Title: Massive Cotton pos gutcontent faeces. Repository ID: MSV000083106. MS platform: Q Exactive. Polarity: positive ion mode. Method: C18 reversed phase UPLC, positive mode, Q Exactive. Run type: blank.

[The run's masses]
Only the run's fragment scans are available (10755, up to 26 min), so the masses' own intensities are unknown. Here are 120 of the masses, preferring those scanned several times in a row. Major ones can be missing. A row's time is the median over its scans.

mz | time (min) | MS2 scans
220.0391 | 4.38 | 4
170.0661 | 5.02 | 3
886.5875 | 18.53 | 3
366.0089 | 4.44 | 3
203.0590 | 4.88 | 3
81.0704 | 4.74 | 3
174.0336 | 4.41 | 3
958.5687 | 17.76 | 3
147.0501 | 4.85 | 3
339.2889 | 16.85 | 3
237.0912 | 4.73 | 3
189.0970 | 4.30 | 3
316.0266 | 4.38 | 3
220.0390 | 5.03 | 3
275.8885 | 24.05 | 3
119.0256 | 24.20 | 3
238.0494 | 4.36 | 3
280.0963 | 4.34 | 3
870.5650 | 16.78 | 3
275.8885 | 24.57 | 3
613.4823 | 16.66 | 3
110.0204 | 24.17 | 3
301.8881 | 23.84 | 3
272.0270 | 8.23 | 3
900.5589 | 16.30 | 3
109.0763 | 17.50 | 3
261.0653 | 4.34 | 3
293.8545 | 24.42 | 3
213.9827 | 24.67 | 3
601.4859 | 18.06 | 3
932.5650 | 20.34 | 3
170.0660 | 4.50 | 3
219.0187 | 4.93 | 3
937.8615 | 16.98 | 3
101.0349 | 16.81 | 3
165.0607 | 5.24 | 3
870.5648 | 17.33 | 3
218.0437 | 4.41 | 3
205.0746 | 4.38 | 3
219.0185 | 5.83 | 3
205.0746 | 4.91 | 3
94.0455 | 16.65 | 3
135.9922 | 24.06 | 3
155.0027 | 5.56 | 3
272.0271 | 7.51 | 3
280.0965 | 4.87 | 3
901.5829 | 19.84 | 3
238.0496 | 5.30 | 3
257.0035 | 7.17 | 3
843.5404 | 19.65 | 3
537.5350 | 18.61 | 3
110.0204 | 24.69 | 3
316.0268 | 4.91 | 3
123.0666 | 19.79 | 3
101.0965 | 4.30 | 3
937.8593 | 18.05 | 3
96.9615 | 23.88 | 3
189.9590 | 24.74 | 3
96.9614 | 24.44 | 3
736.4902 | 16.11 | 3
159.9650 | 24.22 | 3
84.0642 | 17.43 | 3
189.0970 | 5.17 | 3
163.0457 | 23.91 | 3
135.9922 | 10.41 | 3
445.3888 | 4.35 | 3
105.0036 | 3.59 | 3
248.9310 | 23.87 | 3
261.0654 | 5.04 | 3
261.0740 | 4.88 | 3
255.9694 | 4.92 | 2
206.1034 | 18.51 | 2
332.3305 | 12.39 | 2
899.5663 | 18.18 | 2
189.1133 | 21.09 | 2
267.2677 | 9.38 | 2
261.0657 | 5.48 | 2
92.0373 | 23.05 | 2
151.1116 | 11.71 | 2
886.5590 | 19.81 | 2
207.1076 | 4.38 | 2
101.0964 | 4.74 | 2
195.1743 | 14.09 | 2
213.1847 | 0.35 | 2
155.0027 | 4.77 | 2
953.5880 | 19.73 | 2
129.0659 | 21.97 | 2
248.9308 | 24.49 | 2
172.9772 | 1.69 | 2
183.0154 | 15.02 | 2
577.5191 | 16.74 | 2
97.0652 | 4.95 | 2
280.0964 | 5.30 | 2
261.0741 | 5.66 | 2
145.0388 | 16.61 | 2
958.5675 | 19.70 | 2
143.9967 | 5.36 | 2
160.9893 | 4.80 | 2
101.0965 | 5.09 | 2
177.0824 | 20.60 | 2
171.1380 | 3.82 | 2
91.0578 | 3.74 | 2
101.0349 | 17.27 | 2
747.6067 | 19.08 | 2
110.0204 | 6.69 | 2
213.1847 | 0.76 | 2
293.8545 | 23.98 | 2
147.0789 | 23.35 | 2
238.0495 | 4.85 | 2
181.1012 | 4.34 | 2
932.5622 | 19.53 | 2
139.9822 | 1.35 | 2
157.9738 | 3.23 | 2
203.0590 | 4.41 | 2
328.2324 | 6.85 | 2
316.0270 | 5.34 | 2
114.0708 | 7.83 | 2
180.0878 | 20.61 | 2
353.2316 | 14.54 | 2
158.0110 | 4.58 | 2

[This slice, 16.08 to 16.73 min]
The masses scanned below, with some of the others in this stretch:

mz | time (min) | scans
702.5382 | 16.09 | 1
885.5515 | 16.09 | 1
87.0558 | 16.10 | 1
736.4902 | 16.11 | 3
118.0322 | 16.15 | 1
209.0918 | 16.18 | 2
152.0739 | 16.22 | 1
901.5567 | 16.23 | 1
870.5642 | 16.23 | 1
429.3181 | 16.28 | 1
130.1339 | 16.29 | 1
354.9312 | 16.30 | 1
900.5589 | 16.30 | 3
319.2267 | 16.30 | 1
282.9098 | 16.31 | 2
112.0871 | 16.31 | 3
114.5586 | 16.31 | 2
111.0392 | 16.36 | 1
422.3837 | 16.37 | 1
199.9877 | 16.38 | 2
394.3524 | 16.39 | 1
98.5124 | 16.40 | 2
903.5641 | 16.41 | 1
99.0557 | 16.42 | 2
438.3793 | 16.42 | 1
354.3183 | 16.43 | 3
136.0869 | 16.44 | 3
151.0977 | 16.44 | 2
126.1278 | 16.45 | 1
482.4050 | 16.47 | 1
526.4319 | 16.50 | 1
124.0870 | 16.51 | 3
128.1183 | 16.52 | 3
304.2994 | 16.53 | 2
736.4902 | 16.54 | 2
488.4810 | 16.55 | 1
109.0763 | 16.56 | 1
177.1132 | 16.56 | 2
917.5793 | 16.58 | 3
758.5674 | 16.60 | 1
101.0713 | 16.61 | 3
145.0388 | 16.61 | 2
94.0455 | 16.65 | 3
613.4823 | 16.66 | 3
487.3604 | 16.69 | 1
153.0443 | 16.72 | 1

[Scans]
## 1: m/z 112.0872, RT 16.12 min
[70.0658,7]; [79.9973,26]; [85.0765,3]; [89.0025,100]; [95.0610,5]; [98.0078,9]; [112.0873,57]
Fragments: 95.0610 C5H7N2+, 70.0658 C4H8N+. Ion C5H10N3+, likely [M+H]+ of C5H9N3; structure open. Much of the strong signal is not assigned to this ion.

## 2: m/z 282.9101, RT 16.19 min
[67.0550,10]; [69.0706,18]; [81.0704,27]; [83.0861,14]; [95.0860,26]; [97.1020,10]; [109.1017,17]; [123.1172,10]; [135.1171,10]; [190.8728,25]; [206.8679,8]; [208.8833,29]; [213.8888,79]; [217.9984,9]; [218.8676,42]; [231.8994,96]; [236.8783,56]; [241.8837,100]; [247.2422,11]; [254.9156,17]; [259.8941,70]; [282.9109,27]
Reads as inorganic or metal-containing ion. Confidence 0.80.

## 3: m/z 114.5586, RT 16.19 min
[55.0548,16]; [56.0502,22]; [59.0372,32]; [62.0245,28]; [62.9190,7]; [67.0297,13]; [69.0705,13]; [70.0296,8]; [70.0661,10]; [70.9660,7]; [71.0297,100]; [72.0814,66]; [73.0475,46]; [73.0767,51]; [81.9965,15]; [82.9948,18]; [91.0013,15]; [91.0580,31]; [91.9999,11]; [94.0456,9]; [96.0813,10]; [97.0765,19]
Unassigned.

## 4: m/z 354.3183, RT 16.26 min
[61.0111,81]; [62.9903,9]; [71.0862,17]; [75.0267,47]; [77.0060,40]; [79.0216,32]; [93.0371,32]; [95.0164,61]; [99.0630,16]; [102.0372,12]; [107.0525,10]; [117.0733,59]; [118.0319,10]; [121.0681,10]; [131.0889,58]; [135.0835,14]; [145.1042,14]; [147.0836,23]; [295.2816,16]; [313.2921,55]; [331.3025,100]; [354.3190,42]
Fragments with one fitting formula: 71.0862 C5H11+.

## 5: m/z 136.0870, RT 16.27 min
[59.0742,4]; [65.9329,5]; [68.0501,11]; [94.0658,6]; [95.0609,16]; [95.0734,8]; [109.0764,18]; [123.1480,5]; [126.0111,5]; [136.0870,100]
Ion formula C7H10N3+; adduct and structure open. Confidence 1.00.

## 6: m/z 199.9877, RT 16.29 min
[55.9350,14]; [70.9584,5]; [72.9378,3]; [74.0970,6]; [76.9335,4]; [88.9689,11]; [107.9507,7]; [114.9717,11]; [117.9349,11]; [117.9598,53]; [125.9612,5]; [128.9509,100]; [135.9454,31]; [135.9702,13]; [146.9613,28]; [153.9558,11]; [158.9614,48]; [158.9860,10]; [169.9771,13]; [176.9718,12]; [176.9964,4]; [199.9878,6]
Reads as inorganic or metal-containing ion. Confidence 0.80.

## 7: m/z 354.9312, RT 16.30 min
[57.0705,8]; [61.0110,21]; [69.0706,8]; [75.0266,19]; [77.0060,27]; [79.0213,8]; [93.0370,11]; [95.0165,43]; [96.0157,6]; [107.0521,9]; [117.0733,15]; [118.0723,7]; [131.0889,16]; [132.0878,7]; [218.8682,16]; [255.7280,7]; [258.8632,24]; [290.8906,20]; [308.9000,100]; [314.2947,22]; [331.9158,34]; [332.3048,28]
Fragments with one fitting formula: 69.0706 C5H9+, 57.0705 C4H9+.

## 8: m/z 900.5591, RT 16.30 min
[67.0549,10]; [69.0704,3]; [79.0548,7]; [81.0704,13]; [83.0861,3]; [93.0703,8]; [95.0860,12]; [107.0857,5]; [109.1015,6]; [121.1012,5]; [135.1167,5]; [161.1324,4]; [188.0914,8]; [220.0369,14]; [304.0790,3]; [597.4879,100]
Ion C47H83NO13P+, likely [M+H]+ of C47H82NO13P; structure open. Confidence 0.95.
Ranked candidates for C47H82NO13P [M+H]+:
  17% CCC=CCC=CCC=CCCCCCCCC(=O)OC(COC(=O)CCCCCCCC=CCC=CCCCCC)COP(=O)(O)OCCNCC1(O)OCC(O)C(O)C1O (in silico)
  83% something else

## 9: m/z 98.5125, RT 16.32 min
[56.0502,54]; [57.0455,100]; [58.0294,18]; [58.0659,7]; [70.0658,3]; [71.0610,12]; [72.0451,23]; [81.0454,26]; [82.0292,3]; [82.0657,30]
No annotation.

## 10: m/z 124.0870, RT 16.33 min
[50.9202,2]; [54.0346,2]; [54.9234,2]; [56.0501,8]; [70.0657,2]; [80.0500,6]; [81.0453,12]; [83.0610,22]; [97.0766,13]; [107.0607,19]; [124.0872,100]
Assigned product ions: 107.0607 C6H7N2+, 97.0766 C5H9N2+, 83.0610 C4H7N2+, 81.0453 C4H5N2+, 80.0500 C5H6N+, 56.0501 C3H6N+. Ion formula C6H10N3+; adduct and structure open. Confidence 1.00.

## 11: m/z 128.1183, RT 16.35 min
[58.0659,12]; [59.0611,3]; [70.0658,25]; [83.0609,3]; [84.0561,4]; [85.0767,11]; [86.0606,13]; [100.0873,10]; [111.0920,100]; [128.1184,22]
Ion formula C6H14N3+; adduct and structure open. Confidence 1.00.
Ranked candidates for C6H13N3 [M+H]+:
  12% (2-methyl-1,4,5,6-tetrahydropyrimidin-6-yl)methanamine, CC1=NCCC(CN)N1
  6% 3-(3-aminopropylamino)propanenitrile, N#CCCNCCCN
  82% something else

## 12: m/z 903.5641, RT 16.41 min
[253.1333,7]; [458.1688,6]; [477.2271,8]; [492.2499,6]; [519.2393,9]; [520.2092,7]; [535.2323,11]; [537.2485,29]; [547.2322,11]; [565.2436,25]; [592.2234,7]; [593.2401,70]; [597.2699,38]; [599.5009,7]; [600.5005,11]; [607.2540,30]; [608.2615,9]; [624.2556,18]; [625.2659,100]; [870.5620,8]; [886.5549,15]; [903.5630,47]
Assigned ions: 625.2659 C35H37N4O7+, 600.5005 C38H66NO4+, 593.2401 C34H33N4O6+. Ion C55H75N4O7+, likely [M+H]+ of C55H74N4O7; structure open. Confidence 0.93. Likely class: Tetrapyrroles and derivatives.

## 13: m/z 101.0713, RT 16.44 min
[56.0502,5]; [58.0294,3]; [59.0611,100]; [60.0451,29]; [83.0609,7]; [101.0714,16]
Ion formula C4H9N2O+; adduct and structure open. Confidence 0.95.

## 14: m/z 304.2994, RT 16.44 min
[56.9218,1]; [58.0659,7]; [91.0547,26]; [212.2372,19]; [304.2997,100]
Benzododecinium, CCCCCCCCCCCC[N+](C)(C)Cc1ccccc1 or a close isomer (C21H38N, [M]+). Confidence 0.96.

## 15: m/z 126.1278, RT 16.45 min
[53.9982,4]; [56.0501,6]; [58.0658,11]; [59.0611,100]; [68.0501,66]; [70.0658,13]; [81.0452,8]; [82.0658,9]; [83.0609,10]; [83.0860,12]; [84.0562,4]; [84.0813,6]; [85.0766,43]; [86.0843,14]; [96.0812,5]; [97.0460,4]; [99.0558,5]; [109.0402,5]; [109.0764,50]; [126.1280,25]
Neutral losses: C4H8 to 70.0658, C5H8 to 58.0658. Ion C8H16N+, likely [M+H]+ of C8H15N; structure open.

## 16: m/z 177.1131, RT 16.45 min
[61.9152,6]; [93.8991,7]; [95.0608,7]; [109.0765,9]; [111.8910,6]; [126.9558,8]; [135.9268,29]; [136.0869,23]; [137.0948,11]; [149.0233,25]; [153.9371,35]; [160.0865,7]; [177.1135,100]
Neutral losses: NH3 to 160.0865. Ion formula C9H13N4+; adduct and structure open. This ion alone may not settle the call.

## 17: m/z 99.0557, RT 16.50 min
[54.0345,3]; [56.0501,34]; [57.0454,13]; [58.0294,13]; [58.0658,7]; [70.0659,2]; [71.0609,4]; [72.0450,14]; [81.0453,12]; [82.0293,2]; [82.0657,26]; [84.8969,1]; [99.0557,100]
Fragment formulas: 72.0450 C3H6NO+, 58.0294 C2H4NO+, 57.0454 C2H5N2+, 56.0501 C3H6N+. Ion formula C4H7N2O+; adduct and structure open. Confidence 0.99.

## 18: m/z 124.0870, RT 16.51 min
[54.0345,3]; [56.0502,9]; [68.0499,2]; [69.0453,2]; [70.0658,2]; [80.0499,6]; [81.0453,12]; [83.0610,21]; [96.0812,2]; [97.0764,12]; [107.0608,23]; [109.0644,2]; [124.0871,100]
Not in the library, but it fragments like 5-methylcytosine (Cc1cnc(=O)[nH]c1N) offset by -1.9793 = +CH2 -O. Likely C6H9N3, observed as [M+H]+. The link is tentative.

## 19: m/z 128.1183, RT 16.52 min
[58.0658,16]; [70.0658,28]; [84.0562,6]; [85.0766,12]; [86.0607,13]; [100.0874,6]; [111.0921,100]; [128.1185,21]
Ion formula C6H14N3+; adduct and structure open. Confidence 1.00.
Ranked candidates for C6H13N3 [M+H]+:
  12% (2-methyl-1,4,5,6-tetrahydropyrimidin-6-yl)methanamine, CC1=NCCC(CN)N1
  6% 3-(3-aminopropylamino)propanenitrile, N#CCCNCCCN
  82% something else

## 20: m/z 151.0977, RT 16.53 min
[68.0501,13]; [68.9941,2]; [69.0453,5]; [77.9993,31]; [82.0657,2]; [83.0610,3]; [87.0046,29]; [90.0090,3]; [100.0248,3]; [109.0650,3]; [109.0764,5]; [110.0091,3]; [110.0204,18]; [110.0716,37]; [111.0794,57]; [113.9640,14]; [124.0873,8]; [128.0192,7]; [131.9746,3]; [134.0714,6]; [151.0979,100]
Ion formula C7H11N4+; adduct and structure open. Confidence 0.94.

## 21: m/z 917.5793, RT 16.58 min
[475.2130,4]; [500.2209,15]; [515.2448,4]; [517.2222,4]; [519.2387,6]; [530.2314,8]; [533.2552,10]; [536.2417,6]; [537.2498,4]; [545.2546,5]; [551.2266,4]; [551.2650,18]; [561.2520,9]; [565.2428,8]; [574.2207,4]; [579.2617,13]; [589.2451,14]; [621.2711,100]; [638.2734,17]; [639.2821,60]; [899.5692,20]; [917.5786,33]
Tentative composition C56H77N4O7+. Confidence 0.53.

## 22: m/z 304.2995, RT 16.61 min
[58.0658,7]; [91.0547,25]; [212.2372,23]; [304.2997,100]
Peaks explained: 212.2372 C14H30N+, 91.0547 C7H7+, 58.0658 C3H8N+. Benzododecinium, CCCCCCCCCCCC[N+](C)(C)Cc1ccccc1 or a close isomer (C21H38N, [M]+). Confidence 0.97. Likely class: Benzene and substituted derivatives.

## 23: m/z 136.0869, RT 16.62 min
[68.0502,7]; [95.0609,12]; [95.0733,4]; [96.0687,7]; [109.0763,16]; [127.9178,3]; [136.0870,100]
Ion formula C7H10N3+; adduct and structure open. Confidence 1.00.

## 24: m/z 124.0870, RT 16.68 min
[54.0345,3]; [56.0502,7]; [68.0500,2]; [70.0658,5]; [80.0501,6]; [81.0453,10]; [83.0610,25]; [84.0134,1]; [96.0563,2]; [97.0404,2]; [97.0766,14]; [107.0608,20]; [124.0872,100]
Ion formula C6H10N3+; adduct and structure open. Confidence 1.00.

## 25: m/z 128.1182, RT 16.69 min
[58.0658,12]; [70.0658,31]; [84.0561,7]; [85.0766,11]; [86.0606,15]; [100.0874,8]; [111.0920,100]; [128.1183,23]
Fragment formulas: 111.0920 C6H11N2+, 70.0658 C4H8N+. Ion formula C6H14N3+; adduct and structure open. Confidence 1.00.
Ranked candidates for C6H13N3 [M+H]+:
  12% (2-methyl-1,4,5,6-tetrahydropyrimidin-6-yl)methanamine, CC1=NCCC(CN)N1
  6% 3-(3-aminopropylamino)propanenitrile, N#CCCNCCCN
  82% something else

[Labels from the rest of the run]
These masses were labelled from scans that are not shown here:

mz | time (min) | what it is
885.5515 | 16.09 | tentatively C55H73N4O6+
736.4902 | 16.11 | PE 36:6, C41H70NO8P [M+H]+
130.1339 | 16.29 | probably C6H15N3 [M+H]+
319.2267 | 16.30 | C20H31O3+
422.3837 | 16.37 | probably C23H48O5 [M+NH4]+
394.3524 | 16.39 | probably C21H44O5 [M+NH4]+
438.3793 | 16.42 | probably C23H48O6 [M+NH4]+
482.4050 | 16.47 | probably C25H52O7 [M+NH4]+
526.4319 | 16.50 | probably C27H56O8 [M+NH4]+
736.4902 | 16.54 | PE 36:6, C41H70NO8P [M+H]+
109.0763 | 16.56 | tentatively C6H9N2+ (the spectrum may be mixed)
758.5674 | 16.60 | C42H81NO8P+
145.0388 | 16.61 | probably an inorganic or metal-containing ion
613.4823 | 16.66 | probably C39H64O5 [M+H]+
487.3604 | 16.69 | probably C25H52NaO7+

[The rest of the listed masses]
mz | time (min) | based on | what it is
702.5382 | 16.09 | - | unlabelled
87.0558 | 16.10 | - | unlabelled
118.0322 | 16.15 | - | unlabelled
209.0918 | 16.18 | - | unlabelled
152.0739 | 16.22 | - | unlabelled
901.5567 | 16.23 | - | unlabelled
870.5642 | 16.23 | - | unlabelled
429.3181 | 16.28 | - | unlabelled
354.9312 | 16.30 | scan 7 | unlabelled
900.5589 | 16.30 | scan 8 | probably C47H82NO13P [M+H]+
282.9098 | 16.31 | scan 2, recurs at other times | probably an inorganic or metal-containing ion (perhaps background, or a peak's tail)
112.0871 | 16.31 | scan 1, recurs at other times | probably C5H9N3 [M+H]+ (the spectrum may be mixed) (perhaps background, or a peak's tail)
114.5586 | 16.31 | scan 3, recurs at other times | unlabelled (perhaps background, or a peak's tail)
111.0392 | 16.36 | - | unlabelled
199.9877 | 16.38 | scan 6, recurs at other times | probably an inorganic or metal-containing ion (perhaps background, or a peak's tail)
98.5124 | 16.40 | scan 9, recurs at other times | unlabelled (perhaps background, or a peak's tail)
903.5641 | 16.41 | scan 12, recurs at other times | probably C55H74N4O7 [M+H]+ (perhaps background, or a peak's tail)
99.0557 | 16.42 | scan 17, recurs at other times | C4H7N2O+ (perhaps background, or a peak's tail)
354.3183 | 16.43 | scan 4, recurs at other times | unlabelled (perhaps background, or a peak's tail)
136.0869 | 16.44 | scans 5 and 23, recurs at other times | C7H10N3+ (perhaps background, or a peak's tail)
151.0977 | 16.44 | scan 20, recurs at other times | C7H11N4+ (perhaps background, or a peak's tail)
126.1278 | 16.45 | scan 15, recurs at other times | probably C8H15N [M+H]+ (perhaps background, or a peak's tail)
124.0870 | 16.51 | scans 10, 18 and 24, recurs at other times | probably C6H9N3 [M+H]+ (perhaps background, or a peak's tail)
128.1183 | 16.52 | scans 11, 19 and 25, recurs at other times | C6H14N3+ (perhaps background, or a peak's tail)
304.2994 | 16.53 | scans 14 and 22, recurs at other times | Benzododecinium or an isomer, C21H38N [M]+, usually a lab contaminant (perhaps background, or a peak's tail)
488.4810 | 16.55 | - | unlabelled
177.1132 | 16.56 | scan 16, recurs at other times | probably C9H13N4+ (perhaps background, or a peak's tail)
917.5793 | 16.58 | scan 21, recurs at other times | tentatively C56H77N4O7+ (perhaps background, or a peak's tail)
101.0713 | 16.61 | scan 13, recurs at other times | C4H9N2O+ (perhaps background, or a peak's tail)
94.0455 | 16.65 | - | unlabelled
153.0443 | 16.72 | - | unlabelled